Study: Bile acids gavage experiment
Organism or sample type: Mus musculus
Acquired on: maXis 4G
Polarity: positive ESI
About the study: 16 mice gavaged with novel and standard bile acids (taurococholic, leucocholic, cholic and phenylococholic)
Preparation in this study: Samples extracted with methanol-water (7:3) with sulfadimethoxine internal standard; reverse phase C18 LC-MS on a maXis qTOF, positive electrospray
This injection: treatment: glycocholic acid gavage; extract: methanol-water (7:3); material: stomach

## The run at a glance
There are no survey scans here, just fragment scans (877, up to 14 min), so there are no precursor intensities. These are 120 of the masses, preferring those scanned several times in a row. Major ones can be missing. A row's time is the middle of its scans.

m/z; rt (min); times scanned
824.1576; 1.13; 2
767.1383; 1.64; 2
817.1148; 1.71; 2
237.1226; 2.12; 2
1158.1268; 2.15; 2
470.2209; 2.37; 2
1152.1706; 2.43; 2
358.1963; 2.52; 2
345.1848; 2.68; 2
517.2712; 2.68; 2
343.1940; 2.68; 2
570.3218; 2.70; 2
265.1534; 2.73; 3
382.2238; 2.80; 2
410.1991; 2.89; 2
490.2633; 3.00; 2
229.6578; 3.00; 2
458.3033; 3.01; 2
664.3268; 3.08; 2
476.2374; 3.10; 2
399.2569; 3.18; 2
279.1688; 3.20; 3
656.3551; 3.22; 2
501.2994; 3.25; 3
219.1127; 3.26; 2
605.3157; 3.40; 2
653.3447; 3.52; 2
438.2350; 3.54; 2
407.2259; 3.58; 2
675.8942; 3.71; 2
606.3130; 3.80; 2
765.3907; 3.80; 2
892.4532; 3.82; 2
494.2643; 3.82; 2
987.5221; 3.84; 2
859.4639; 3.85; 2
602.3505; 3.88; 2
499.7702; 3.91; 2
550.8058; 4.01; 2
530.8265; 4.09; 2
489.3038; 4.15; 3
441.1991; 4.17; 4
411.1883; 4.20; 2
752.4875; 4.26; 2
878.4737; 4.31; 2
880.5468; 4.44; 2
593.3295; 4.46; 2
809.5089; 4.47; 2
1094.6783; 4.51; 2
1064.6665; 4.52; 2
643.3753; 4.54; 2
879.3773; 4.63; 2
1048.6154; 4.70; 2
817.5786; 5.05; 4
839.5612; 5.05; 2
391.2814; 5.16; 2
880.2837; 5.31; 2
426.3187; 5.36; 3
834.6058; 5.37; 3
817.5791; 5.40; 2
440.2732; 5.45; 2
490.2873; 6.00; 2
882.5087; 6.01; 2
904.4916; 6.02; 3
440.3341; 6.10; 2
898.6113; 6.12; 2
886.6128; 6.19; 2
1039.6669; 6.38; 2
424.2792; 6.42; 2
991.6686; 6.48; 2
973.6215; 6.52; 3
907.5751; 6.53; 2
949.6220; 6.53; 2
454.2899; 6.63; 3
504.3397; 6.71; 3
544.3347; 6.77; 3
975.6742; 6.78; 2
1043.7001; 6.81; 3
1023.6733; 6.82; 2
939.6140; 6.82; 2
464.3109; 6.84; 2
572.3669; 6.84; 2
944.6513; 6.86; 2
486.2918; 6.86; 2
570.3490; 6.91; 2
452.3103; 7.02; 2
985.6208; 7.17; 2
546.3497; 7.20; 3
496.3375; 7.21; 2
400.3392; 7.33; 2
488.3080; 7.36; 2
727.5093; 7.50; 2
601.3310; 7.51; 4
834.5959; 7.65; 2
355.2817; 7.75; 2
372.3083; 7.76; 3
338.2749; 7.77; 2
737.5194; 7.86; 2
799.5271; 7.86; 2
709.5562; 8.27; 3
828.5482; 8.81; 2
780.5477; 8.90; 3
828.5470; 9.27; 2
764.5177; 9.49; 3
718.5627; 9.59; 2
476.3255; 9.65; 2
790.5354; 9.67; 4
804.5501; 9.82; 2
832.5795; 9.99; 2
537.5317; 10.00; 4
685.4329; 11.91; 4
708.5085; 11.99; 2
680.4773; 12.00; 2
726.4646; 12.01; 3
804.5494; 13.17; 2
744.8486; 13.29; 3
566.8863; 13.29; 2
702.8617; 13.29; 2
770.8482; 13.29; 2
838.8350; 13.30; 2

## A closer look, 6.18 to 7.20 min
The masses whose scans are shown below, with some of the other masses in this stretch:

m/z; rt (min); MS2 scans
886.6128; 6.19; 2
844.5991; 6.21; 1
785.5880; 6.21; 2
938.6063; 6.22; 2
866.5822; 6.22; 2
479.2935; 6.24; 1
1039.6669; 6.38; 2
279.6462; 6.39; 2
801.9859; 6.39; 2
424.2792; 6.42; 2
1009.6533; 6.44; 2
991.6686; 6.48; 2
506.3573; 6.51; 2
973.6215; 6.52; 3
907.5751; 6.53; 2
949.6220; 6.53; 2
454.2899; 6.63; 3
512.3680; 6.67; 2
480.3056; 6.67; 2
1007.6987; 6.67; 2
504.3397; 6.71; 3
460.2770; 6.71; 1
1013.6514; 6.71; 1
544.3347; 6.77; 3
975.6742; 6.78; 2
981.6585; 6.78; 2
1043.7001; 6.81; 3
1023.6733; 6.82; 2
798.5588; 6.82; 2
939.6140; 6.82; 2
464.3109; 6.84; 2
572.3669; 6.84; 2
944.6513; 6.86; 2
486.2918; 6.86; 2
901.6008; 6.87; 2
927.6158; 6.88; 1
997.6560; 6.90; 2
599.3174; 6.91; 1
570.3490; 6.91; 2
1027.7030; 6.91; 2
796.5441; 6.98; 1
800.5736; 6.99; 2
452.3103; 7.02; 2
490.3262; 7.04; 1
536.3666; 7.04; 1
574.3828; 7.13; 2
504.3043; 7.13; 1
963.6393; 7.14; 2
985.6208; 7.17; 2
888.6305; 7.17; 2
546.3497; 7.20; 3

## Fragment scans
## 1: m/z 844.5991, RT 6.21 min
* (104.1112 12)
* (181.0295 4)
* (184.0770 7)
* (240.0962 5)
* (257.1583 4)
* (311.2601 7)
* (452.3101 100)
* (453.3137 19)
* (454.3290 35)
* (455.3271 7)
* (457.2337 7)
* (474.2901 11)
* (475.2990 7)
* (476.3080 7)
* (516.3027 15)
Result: Best ion formula, uncertain: C46H87NO10P+. This spectrum alone may not be enough to confirm it.
Peak assignments:
- m/z 457.2337 C23H38O7P+
- m/z 454.3290 C22H49NO6P+
- m/z 184.0770 C12H10NO+

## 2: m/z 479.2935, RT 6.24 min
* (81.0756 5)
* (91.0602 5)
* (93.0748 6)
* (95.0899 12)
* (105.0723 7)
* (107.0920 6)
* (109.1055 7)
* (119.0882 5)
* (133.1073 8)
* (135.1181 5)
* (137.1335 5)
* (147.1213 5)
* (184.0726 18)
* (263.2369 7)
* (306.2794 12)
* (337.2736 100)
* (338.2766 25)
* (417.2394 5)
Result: Composition C23H45NO7P+; not identified further. What was isolated is the M+1 isotope of that ion.

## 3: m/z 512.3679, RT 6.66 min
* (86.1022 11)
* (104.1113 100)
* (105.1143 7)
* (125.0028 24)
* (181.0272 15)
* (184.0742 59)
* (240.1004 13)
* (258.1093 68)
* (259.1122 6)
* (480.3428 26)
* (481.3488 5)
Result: C25H55NO7P+; most likely C25H54NO7P as [M+H]+. No structure assigned.

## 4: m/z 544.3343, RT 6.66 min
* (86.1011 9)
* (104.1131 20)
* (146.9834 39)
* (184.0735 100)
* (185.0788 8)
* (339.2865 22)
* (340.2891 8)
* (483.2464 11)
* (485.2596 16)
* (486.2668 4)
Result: Best ion formula, uncertain: C28H51NO7P+. This scan alone may not settle the call.

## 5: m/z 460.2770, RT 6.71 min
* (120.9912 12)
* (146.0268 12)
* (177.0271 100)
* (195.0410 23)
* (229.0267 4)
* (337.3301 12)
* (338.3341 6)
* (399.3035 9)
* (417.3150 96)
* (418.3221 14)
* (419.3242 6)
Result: Composition C21H44NNaO6P+; not identified further. This scan alone may not settle the call.

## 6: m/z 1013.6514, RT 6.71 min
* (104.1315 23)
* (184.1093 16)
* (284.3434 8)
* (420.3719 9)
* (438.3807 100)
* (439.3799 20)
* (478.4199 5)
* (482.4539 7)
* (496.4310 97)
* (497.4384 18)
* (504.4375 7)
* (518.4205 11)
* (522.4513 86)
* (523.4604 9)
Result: Best ion formula, uncertain: C48H100N2NaO14P2+. This scan alone may not settle the call.
Peak assignments:
- m/z 504.4375 C30H59NNaO3+

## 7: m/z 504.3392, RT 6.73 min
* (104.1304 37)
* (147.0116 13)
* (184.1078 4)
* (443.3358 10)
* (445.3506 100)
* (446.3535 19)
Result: Composition C24H52NNaO6P+; not identified further. This scan alone may not settle the call.

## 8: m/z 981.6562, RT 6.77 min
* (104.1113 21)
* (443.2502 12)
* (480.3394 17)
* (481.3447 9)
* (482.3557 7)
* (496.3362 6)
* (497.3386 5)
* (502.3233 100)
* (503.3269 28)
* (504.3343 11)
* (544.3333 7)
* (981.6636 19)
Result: Best ion formula, uncertain: C48H100N2NaO12P2+. Another ion of the same compound would help confirm this.

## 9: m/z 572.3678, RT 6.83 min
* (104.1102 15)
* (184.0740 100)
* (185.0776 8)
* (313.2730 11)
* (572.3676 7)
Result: Probably LPC 22:4, C30H54NO7P, as [M+H]+.
Peak assignments:
- m/z 572.3676 precursor
- m/z 313.2730 C19H37O3+
- m/z 184.0740 C5H15NO4P+

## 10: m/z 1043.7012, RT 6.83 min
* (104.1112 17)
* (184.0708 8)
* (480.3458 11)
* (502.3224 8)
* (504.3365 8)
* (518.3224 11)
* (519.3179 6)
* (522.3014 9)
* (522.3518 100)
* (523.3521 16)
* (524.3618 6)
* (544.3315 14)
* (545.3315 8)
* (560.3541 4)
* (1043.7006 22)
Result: Composition C52H105N2O14P2+; not identified further. Much of the strong signal is not assigned to this ion.

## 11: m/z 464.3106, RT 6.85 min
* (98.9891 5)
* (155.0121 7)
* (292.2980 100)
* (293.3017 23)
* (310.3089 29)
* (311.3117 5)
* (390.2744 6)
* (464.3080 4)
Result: Composition C23H47NO6P+; not identified further. This scan alone may not settle the call.

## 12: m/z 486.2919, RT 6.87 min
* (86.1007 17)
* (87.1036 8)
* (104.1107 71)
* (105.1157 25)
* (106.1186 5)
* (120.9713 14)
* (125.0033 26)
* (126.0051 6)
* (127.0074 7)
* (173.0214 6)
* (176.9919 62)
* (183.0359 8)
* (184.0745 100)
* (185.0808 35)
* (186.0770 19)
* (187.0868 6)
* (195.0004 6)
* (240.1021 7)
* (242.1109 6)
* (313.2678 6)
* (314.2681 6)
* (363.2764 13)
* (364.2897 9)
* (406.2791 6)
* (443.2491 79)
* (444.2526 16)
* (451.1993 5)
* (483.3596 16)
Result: Composition C23H46NNaO6P+; not identified further.

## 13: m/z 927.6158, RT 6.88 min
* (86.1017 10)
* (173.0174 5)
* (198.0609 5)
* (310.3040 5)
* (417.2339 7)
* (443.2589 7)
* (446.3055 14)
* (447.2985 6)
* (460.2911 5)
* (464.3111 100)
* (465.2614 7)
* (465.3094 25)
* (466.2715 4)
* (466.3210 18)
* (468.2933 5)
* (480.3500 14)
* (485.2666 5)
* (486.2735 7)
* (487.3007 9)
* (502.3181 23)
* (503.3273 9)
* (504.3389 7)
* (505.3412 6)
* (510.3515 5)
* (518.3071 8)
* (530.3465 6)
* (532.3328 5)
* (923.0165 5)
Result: Best ion formula, uncertain: C46H93N2O12P2+. Another ion of the same compound would help confirm this.
Peak assignments:
- m/z 530.3465 C24H53NO9P+
- m/z 502.3181 C29H44NO6+
- m/z 466.3210 C23H50NO4P2+
- m/z 465.3094 C22H46N2O6P+
- m/z 447.2985 C22H44N2O5P+

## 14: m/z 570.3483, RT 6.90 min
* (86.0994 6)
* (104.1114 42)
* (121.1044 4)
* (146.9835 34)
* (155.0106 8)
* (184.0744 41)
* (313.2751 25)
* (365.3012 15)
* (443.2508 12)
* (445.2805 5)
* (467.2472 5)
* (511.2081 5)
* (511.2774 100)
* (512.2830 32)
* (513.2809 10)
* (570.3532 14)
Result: Composition C28H54NNaO7P+; not identified further.

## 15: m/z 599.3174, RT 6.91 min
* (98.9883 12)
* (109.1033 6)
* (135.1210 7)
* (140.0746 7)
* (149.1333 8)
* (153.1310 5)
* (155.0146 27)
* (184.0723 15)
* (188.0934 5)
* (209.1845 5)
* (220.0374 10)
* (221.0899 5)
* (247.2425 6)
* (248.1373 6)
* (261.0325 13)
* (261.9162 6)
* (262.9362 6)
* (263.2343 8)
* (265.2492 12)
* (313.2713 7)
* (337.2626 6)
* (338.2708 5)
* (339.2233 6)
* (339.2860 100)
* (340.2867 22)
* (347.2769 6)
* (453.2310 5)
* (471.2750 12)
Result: Best ion formula, uncertain: C27H52O12P+. This scan alone may not settle the call.

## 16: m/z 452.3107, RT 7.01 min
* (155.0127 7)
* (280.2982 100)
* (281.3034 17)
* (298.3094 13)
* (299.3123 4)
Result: Composition C22H47NO6P+; not identified further. This scan alone may not settle the call.

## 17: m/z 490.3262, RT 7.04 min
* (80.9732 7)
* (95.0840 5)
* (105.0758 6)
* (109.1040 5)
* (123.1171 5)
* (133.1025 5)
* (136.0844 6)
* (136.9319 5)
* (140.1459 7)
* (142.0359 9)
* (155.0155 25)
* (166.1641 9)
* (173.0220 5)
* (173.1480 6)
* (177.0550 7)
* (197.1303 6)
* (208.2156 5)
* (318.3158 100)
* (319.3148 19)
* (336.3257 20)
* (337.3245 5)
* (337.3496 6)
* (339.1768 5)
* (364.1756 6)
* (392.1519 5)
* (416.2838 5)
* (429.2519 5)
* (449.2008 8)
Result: Probably LPE O-20:3, C25H48NO6P, as [M+H]+. This scan alone may not settle the call.
Peak assignments:
- m/z 336.3257 C22H42NO+ (C3H7O5P lost)
- m/z 318.3158 C22H40N+ (C3H9O6P lost)
- m/z 197.1303 C8H22O3P+
- m/z 177.0550 C10H9O3+
- m/z 173.0220 C3H10O6P+
- m/z 123.1171 C9H15+
- m/z 80.9732 H2O3P+

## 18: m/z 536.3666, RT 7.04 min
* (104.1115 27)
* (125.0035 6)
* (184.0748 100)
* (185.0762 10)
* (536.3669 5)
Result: Composition C27H55NO7P+; not identified further. This scan alone may not settle the call.

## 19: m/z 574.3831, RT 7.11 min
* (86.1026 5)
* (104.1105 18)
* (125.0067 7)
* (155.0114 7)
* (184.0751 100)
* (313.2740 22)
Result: C30H57NO7P+; most likely C30H56NO7P as [M+H]+. No structure assigned. Likely class: Glycerophospholipids. This scan alone may not settle the call.
Peak assignments:
- m/z 313.2740 C19H37O3+
- m/z 184.0751 C12H10NO+
- m/z 155.0114 C3H8O5P+

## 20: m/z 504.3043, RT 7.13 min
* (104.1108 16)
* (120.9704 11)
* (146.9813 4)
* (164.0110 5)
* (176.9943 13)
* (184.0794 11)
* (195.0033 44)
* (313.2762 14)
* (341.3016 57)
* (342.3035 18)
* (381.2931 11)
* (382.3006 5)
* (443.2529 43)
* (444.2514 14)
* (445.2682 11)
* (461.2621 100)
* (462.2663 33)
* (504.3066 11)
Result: A weak lead: LPE 18:0, C23H48NO7P, [M+Na]+.

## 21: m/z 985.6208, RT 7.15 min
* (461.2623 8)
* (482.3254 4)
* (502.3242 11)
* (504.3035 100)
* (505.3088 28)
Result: Appears at about the same time as scan 20, and together they fit one molecule, C23H48NO7P, as [M+Na]+ there and [2M+Na]+ here. The ion is then C46H96N2NaO14P2+.

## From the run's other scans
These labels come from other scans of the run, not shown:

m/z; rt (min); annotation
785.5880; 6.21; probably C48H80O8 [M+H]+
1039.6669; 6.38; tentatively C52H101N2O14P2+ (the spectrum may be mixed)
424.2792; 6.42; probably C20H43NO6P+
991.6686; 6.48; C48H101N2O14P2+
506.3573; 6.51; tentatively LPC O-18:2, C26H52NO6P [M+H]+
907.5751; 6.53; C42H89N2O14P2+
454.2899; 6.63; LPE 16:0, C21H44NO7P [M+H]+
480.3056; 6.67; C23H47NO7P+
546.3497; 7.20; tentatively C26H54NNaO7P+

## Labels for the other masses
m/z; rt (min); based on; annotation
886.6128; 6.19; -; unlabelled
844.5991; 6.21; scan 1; tentatively C46H87NO10P+
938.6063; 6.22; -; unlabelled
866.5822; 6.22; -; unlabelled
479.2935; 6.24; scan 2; perhaps an isotope peak of C23H45NO7P+
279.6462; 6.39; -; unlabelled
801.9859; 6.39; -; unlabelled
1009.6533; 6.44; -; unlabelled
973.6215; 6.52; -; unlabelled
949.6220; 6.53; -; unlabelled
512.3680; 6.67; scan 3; probably C25H54NO7P [M+H]+
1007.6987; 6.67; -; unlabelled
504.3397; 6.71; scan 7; probably C24H52NNaO6P+
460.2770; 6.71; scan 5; probably C21H44NNaO6P+
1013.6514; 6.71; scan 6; tentatively C48H100N2NaO14P2+
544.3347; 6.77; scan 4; tentatively C28H51NO7P+
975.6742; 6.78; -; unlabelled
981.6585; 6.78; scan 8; tentatively C48H100N2NaO12P2+
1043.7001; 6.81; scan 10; probably C52H105N2O14P2+ (the spectrum may be mixed)
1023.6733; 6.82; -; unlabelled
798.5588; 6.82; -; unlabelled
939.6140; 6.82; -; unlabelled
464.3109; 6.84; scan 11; probably C23H47NO6P+
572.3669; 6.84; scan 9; likely LPC 22:4, C30H54NO7P [M+H]+
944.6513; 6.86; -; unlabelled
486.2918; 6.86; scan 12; probably C23H46NNaO6P+
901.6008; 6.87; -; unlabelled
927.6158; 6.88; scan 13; tentatively C46H93N2O12P2+
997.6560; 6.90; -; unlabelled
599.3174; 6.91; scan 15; tentatively C27H52O12P+
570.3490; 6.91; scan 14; probably C28H54NNaO7P+
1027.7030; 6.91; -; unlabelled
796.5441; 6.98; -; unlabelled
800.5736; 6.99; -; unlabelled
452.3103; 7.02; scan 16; probably C22H47NO6P+
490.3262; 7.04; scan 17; likely LPE O-20:3, C25H48NO6P [M+H]+
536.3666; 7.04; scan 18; probably C27H55NO7P+
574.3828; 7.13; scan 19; probably C30H56NO7P [M+H]+
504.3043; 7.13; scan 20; tentatively LPE 18:0, C23H48NO7P [M+Na]+
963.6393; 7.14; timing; probably [2M+H]+ of the molecule that gives 504.3043 (tentatively LPE 18:0)
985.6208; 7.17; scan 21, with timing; probably [2M+Na]+ of the molecule that gives 504.3043 (tentatively LPE 18:0)
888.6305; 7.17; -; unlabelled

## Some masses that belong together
- At 7.13 min, 3 masses probably come from one molecule, tentatively LPE 18:0 (C23H48NO7P): 504.3043 [M+Na]+, 963.6393 [2M+H]+ and 985.6208 [2M+Na]+.